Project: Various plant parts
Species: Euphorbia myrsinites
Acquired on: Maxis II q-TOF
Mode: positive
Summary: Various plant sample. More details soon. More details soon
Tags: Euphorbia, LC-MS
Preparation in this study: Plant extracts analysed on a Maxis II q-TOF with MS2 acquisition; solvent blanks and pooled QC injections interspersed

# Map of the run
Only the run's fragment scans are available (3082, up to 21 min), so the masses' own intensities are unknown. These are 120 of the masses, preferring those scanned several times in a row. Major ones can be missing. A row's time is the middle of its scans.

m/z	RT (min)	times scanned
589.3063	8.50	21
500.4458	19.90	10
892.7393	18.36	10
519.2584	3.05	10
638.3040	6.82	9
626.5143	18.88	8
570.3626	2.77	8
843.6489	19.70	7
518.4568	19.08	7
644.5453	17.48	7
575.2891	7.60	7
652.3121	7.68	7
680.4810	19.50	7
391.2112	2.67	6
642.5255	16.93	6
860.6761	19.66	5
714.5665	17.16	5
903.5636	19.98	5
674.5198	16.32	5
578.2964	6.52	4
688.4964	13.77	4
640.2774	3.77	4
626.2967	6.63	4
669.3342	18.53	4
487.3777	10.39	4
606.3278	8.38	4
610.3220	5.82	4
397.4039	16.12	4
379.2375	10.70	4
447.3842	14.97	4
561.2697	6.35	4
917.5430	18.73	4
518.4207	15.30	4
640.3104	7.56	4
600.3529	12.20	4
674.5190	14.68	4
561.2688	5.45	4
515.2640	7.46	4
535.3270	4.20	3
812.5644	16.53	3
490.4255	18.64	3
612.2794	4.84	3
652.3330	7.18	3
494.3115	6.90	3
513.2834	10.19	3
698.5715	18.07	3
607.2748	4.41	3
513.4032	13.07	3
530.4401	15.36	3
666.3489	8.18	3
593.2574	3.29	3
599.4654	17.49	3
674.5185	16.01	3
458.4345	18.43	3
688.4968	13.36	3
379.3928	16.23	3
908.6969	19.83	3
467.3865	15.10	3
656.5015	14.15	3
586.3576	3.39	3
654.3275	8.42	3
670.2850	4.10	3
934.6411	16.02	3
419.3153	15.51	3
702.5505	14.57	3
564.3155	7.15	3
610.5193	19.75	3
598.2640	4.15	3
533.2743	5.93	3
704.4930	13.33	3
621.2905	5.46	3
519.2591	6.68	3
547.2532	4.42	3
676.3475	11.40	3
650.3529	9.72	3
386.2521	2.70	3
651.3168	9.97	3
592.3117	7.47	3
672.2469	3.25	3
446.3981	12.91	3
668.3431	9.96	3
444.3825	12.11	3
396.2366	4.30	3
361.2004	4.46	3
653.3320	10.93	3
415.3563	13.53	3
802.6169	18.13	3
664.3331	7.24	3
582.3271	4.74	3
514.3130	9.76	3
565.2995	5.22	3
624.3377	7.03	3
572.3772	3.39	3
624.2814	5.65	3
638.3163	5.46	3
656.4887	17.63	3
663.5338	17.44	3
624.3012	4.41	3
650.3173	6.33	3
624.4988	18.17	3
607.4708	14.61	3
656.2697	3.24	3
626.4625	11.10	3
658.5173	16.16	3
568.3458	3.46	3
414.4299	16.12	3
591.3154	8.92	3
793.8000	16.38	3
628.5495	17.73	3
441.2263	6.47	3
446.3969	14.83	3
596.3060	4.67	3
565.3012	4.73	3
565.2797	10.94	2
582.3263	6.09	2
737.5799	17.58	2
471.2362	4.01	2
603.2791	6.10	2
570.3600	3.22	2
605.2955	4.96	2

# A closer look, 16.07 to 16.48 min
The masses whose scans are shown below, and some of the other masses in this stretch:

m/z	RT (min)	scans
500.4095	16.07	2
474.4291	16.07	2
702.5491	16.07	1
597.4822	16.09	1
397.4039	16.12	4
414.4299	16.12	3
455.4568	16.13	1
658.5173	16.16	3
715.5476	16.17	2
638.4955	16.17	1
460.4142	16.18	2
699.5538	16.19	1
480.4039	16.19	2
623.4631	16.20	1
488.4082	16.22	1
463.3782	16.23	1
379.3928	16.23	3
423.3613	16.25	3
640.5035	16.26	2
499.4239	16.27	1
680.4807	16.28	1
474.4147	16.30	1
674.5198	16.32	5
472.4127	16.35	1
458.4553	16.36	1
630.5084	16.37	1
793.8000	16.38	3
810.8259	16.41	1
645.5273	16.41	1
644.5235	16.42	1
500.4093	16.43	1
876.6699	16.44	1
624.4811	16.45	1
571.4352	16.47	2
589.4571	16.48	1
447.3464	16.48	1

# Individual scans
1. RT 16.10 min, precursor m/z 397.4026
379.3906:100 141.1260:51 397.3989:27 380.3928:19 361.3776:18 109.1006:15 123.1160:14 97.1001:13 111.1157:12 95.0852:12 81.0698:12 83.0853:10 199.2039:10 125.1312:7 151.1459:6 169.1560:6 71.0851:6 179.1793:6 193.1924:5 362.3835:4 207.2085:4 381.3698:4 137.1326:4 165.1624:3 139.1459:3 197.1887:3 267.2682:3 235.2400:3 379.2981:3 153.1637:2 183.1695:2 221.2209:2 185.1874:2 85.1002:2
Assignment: The ion is C26H53O2+.
Fragment ions:
71.0851: C5H11+
81.0698: C6H9+
83.0853: C6H11+
95.0852: C7H11+
97.1001: C7H13+
109.1006: C8H13+
111.1157: C8H15+
123.1160: C9H15+
125.1312: C9H17+
141.1260: C9H17O+
179.1793: C13H23+
199.2039: C13H27O+ (loss of C13H26O)
207.2085: C15H27+
379.3906: C26H51O+ (loss of H2O)
397.3989: C26H53O2+ precursor

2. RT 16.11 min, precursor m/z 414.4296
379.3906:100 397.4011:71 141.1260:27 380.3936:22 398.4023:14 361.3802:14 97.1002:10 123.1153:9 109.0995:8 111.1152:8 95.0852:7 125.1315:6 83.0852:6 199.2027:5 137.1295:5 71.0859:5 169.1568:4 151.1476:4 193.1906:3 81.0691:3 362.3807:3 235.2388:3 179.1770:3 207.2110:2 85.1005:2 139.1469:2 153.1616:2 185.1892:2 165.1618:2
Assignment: Ion C26H56NO2+, likely [M+NH4]+ of C26H52O2; structure open.
Fragment ions:
71.0859: C5H11+
83.0852: C6H11+
95.0852: C7H11+
97.1002: C7H13+
123.1153: C9H15+
125.1315: C9H17+
141.1260: C9H17O+
361.3802: C26H49+ (loss of 2 H2O + NH3)
379.3906: C26H51O+ (loss of H2O + NH3)
397.4011: C26H53O2+ (loss of NH3)

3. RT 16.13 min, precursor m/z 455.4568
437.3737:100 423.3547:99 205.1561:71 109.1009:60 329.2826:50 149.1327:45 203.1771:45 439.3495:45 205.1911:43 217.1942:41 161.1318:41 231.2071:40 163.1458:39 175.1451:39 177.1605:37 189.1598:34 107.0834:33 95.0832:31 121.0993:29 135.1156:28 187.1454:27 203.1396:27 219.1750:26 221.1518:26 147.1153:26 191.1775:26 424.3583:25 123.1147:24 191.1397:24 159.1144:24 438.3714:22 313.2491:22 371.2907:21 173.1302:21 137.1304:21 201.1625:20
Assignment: By mass alone: 147.1153 C11H15+, 135.1156 C10H15+, 109.1009 C8H13+.

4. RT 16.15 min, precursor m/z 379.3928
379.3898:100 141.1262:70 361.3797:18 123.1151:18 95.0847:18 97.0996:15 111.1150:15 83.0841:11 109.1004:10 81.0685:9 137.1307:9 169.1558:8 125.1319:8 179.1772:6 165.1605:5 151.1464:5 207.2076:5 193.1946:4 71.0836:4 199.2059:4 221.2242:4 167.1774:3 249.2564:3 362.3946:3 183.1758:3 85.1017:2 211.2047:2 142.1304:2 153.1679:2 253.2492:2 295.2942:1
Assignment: Tentative composition C26H51O+. Another ion of the same compound would help confirm this.
Fragment ions:
81.0685: C6H9+
95.0847: C7H11+
109.1004: C8H13+
125.1319: C9H17+
141.1262: C9H17O+
151.1464: C11H19+
193.1946: C14H25+ (loss of C12H26O)
199.2059: C13H27O+ (loss of C13H24)
221.2242: C16H29+ (loss of C10H22O)
361.3797: C26H49+ (loss of H2O)
379.3898: C26H51O+ precursor

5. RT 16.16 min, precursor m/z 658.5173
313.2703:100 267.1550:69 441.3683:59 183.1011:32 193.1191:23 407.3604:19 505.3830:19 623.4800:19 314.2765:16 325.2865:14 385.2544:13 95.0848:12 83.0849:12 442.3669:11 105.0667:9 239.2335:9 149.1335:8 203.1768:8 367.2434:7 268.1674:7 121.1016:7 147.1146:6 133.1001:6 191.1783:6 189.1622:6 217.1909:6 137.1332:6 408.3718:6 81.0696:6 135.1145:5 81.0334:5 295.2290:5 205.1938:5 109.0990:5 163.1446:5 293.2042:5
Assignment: Precursor loses H2O + NH3 to 623.4800. By mass alone: 95.0848 C7H11+, 83.0849 C6H11+, 81.0696 C6H9+, 81.0334 C5H5O+.

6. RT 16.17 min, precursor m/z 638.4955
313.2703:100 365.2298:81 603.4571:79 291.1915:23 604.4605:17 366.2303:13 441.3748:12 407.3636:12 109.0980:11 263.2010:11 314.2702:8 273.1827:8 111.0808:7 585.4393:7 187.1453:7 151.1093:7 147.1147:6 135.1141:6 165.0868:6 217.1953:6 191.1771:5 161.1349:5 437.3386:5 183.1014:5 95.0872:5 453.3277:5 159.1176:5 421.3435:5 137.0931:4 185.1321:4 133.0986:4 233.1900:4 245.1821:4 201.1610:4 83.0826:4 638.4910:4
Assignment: Precursor loses H2O + NH3 to 603.4571. By mass alone: 111.0808 C7H11O+.

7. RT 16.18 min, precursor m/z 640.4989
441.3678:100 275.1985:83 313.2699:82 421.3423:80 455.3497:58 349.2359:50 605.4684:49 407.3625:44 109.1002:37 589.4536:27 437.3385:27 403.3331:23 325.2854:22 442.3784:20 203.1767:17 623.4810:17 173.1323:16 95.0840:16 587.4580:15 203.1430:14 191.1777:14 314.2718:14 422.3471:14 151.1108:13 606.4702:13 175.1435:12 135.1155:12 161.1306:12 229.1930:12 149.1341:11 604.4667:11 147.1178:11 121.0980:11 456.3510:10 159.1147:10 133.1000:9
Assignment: By mass alone: 173.1323 C13H17+, 135.1155 C10H15+, 109.1002 C8H13+.

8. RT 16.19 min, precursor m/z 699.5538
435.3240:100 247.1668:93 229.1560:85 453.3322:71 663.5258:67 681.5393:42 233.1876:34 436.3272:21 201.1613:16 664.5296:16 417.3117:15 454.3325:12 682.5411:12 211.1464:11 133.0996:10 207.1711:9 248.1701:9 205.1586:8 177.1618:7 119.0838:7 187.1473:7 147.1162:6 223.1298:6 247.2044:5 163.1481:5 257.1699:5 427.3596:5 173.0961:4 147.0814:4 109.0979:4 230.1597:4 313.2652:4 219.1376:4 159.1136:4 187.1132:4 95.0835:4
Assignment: Precursor loses H2O to 681.5393. By mass alone: 163.1481 C12H19+, 147.1162 C11H15+.

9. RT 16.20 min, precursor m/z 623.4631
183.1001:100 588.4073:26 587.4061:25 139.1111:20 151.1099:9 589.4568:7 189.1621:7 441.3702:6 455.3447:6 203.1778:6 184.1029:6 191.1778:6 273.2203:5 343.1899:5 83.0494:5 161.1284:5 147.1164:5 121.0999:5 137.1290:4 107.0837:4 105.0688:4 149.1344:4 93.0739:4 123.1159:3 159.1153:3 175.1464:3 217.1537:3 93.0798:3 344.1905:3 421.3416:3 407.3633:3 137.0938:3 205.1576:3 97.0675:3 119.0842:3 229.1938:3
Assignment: Tentative composition C40H63O5+. This scan alone may not settle the call.
Candidates for C40H62O5 [M+H]+, with the chance of each:
C=CCOC(=O)CC(C)(C)CC(=O)OC1CCC2(C)C(CCC3(C)C2CCC2C4C(C(=C)C)CCC4(C=O)CCC23C)C1(C)C, p=21%
none of these, p=79%
Fragment ions:
83.0494: C5H7O+
139.1111: C9H15O+
147.1164: C11H15+
183.1001: C10H15O3+
189.1621: C14H21+
191.1778: C14H23+
203.1778: C15H23+
273.2203: C19H29O+
343.1899: C21H27O4+
441.3702: C30H49O2+ (loss of C10H14O3)

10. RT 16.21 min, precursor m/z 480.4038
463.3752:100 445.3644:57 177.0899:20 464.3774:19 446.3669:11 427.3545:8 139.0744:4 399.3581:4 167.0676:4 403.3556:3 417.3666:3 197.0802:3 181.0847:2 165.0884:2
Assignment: The ion is C29H54NO4+.
Fragment ions:
139.0744: C8H11O2+
177.0899: C11H13O2+
399.3581: C28H47O+
427.3545: C29H47O2+ (loss of 2 H2O + NH3)
445.3644: C29H49O3+ (loss of H2O + NH3)
463.3752: C29H51O4+ (loss of NH3)

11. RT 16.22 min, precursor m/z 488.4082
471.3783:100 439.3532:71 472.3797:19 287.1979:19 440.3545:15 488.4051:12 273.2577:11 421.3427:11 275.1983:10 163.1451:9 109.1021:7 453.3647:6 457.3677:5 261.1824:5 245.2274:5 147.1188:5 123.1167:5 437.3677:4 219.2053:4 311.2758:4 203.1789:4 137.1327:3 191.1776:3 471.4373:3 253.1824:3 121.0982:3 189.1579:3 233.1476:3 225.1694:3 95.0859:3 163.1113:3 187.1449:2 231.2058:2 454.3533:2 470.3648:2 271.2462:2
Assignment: Ion C31H54NO3+, likely [M+NH4]+ of C31H50O3; structure open.
Fragment ions:
123.1167: C9H15+
261.1824: C17H25O2+
273.2577: C20H33+
275.1983: C18H27O2+
287.1979: C19H27O2+
421.3427: C30H45O+
439.3532: C30H47O2+
457.3677: C30H49O3+ (loss of CH5N)
471.3783: C31H51O3+ (loss of NH3)
488.4051: C31H54NO3+ precursor

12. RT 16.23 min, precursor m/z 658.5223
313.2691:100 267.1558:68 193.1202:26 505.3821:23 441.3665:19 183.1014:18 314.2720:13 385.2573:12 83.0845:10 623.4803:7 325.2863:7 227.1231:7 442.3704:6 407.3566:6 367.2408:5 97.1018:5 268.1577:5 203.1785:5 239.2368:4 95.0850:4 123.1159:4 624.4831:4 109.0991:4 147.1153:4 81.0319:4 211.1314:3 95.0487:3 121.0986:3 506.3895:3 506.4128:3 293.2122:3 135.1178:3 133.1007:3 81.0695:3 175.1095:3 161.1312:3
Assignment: Tentative composition C37H72NO8+. This scan alone may not settle the call. Much of the strong signal is not assigned to this ion.

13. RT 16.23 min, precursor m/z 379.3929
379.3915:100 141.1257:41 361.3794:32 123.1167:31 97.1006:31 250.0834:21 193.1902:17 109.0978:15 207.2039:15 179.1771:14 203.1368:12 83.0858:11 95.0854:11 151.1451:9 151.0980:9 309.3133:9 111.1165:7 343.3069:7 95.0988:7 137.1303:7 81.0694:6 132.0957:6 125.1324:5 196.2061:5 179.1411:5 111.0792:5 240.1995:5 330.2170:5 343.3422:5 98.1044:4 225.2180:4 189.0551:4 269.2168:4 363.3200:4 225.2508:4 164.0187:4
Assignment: Tentative composition C26H51O+.

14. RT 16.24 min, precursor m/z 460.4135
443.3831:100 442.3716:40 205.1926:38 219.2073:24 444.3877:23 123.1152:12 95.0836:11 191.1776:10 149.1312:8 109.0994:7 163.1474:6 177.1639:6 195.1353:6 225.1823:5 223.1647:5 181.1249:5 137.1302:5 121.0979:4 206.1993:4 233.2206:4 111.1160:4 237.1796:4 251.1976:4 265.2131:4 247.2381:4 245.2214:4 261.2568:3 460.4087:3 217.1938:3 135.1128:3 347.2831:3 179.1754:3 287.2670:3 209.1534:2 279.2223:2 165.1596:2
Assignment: The ion is C30H54NO2+. This scan alone may not settle the call.

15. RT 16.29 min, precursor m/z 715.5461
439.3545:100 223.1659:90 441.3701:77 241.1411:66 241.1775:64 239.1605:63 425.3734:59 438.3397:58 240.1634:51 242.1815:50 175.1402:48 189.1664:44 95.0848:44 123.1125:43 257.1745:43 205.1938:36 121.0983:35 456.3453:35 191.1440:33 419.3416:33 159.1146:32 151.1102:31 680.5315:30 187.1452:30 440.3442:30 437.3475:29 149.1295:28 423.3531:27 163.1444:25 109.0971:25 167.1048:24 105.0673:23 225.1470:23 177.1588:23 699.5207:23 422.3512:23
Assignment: The ion is C39H75N2O9+. Another ion of the same compound would help confirm this.

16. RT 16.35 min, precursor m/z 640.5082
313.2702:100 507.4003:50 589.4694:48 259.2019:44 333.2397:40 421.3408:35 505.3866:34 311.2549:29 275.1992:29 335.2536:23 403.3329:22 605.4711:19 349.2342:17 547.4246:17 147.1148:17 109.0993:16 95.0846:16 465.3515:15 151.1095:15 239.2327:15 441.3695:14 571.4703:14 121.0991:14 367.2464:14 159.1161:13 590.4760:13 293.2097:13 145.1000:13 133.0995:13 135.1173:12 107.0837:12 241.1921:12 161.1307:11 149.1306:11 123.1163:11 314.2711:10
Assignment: Precursor loses H2O + NH3 to 605.4711. By mass alone: 159.1161 C12H15+, 145.1000 C11H13+, 123.1163 C9H15+, 95.0846 C7H11+.

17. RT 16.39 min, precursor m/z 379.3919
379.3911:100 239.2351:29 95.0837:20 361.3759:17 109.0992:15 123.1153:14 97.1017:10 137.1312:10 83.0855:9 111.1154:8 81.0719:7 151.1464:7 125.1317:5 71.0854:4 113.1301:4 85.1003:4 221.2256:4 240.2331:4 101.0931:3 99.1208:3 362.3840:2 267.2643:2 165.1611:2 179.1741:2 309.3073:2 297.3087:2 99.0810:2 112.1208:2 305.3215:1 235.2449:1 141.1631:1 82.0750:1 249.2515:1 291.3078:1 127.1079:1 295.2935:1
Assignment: Tentative composition C26H51O+.
Fragment ions:
71.0854: C5H11+
83.0855: C6H11+
85.1003: C6H13+
97.1017: C7H13+
111.1154: C8H15+
123.1153: C9H15+
125.1317: C9H17+
137.1312: C10H17+
141.1631: C10H21+
151.1464: C11H19+
221.2256: C16H29+ (loss of C10H22O)
239.2351: C16H31O+ (loss of C10H20)
379.3911: C26H51O+ precursor

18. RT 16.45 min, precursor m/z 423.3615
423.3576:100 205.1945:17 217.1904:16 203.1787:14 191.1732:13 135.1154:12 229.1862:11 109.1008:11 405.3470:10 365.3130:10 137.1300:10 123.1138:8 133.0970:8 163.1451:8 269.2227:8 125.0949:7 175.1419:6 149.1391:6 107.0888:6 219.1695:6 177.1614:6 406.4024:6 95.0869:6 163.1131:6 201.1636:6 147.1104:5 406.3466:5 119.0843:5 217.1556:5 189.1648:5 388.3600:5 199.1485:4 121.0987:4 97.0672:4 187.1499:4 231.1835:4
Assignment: The ion is C30H47O+.

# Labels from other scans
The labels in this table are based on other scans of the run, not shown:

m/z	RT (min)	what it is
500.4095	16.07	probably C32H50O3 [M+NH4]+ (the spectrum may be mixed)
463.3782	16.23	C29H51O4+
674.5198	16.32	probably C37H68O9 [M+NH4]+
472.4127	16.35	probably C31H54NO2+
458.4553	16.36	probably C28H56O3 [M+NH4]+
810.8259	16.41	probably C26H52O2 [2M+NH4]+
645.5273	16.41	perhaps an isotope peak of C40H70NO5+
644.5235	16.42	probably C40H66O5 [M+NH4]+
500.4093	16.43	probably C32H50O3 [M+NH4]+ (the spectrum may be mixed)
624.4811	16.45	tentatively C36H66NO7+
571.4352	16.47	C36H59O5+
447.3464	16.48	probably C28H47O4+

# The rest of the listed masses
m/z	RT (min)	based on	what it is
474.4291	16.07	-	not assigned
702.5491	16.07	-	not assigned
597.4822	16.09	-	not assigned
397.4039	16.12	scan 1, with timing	probably [M+H]+ of the molecule that gives 414.4299 (C26H52O2)
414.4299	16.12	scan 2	probably C26H52O2 [M+NH4]+
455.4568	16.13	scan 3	not assigned
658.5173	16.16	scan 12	tentatively C37H72NO8+ (the spectrum may be mixed)
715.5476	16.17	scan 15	probably C39H75N2O9+
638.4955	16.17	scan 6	not assigned
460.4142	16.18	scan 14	probably C30H54NO2+
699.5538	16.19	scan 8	not assigned
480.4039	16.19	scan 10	C29H54NO4+
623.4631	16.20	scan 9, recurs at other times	tentatively C40H63O5+ (perhaps background, or a peak's tail)
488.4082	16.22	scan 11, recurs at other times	probably C31H50O3 [M+NH4]+ (perhaps background, or a peak's tail)
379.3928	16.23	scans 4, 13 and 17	tentatively C26H51O+
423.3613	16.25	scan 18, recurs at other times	probably C30H47O+ (perhaps background, or a peak's tail)
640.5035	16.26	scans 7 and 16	not assigned
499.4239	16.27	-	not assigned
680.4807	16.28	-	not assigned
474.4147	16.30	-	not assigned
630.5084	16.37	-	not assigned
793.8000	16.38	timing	probably [2M+H]+ of the molecule that gives 810.8259 (C26H52O2)
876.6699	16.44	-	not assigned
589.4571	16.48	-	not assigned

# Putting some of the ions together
- At 16.12 min, 2 masses probably come from one molecule, C26H52O2: 414.4299 [M+NH4]+ and 397.4039 [M+H]+.
- At 16.41 min, 2 masses probably come from one molecule, C26H52O2: 810.8259 [2M+NH4]+ and 793.8000 [2M+H]+.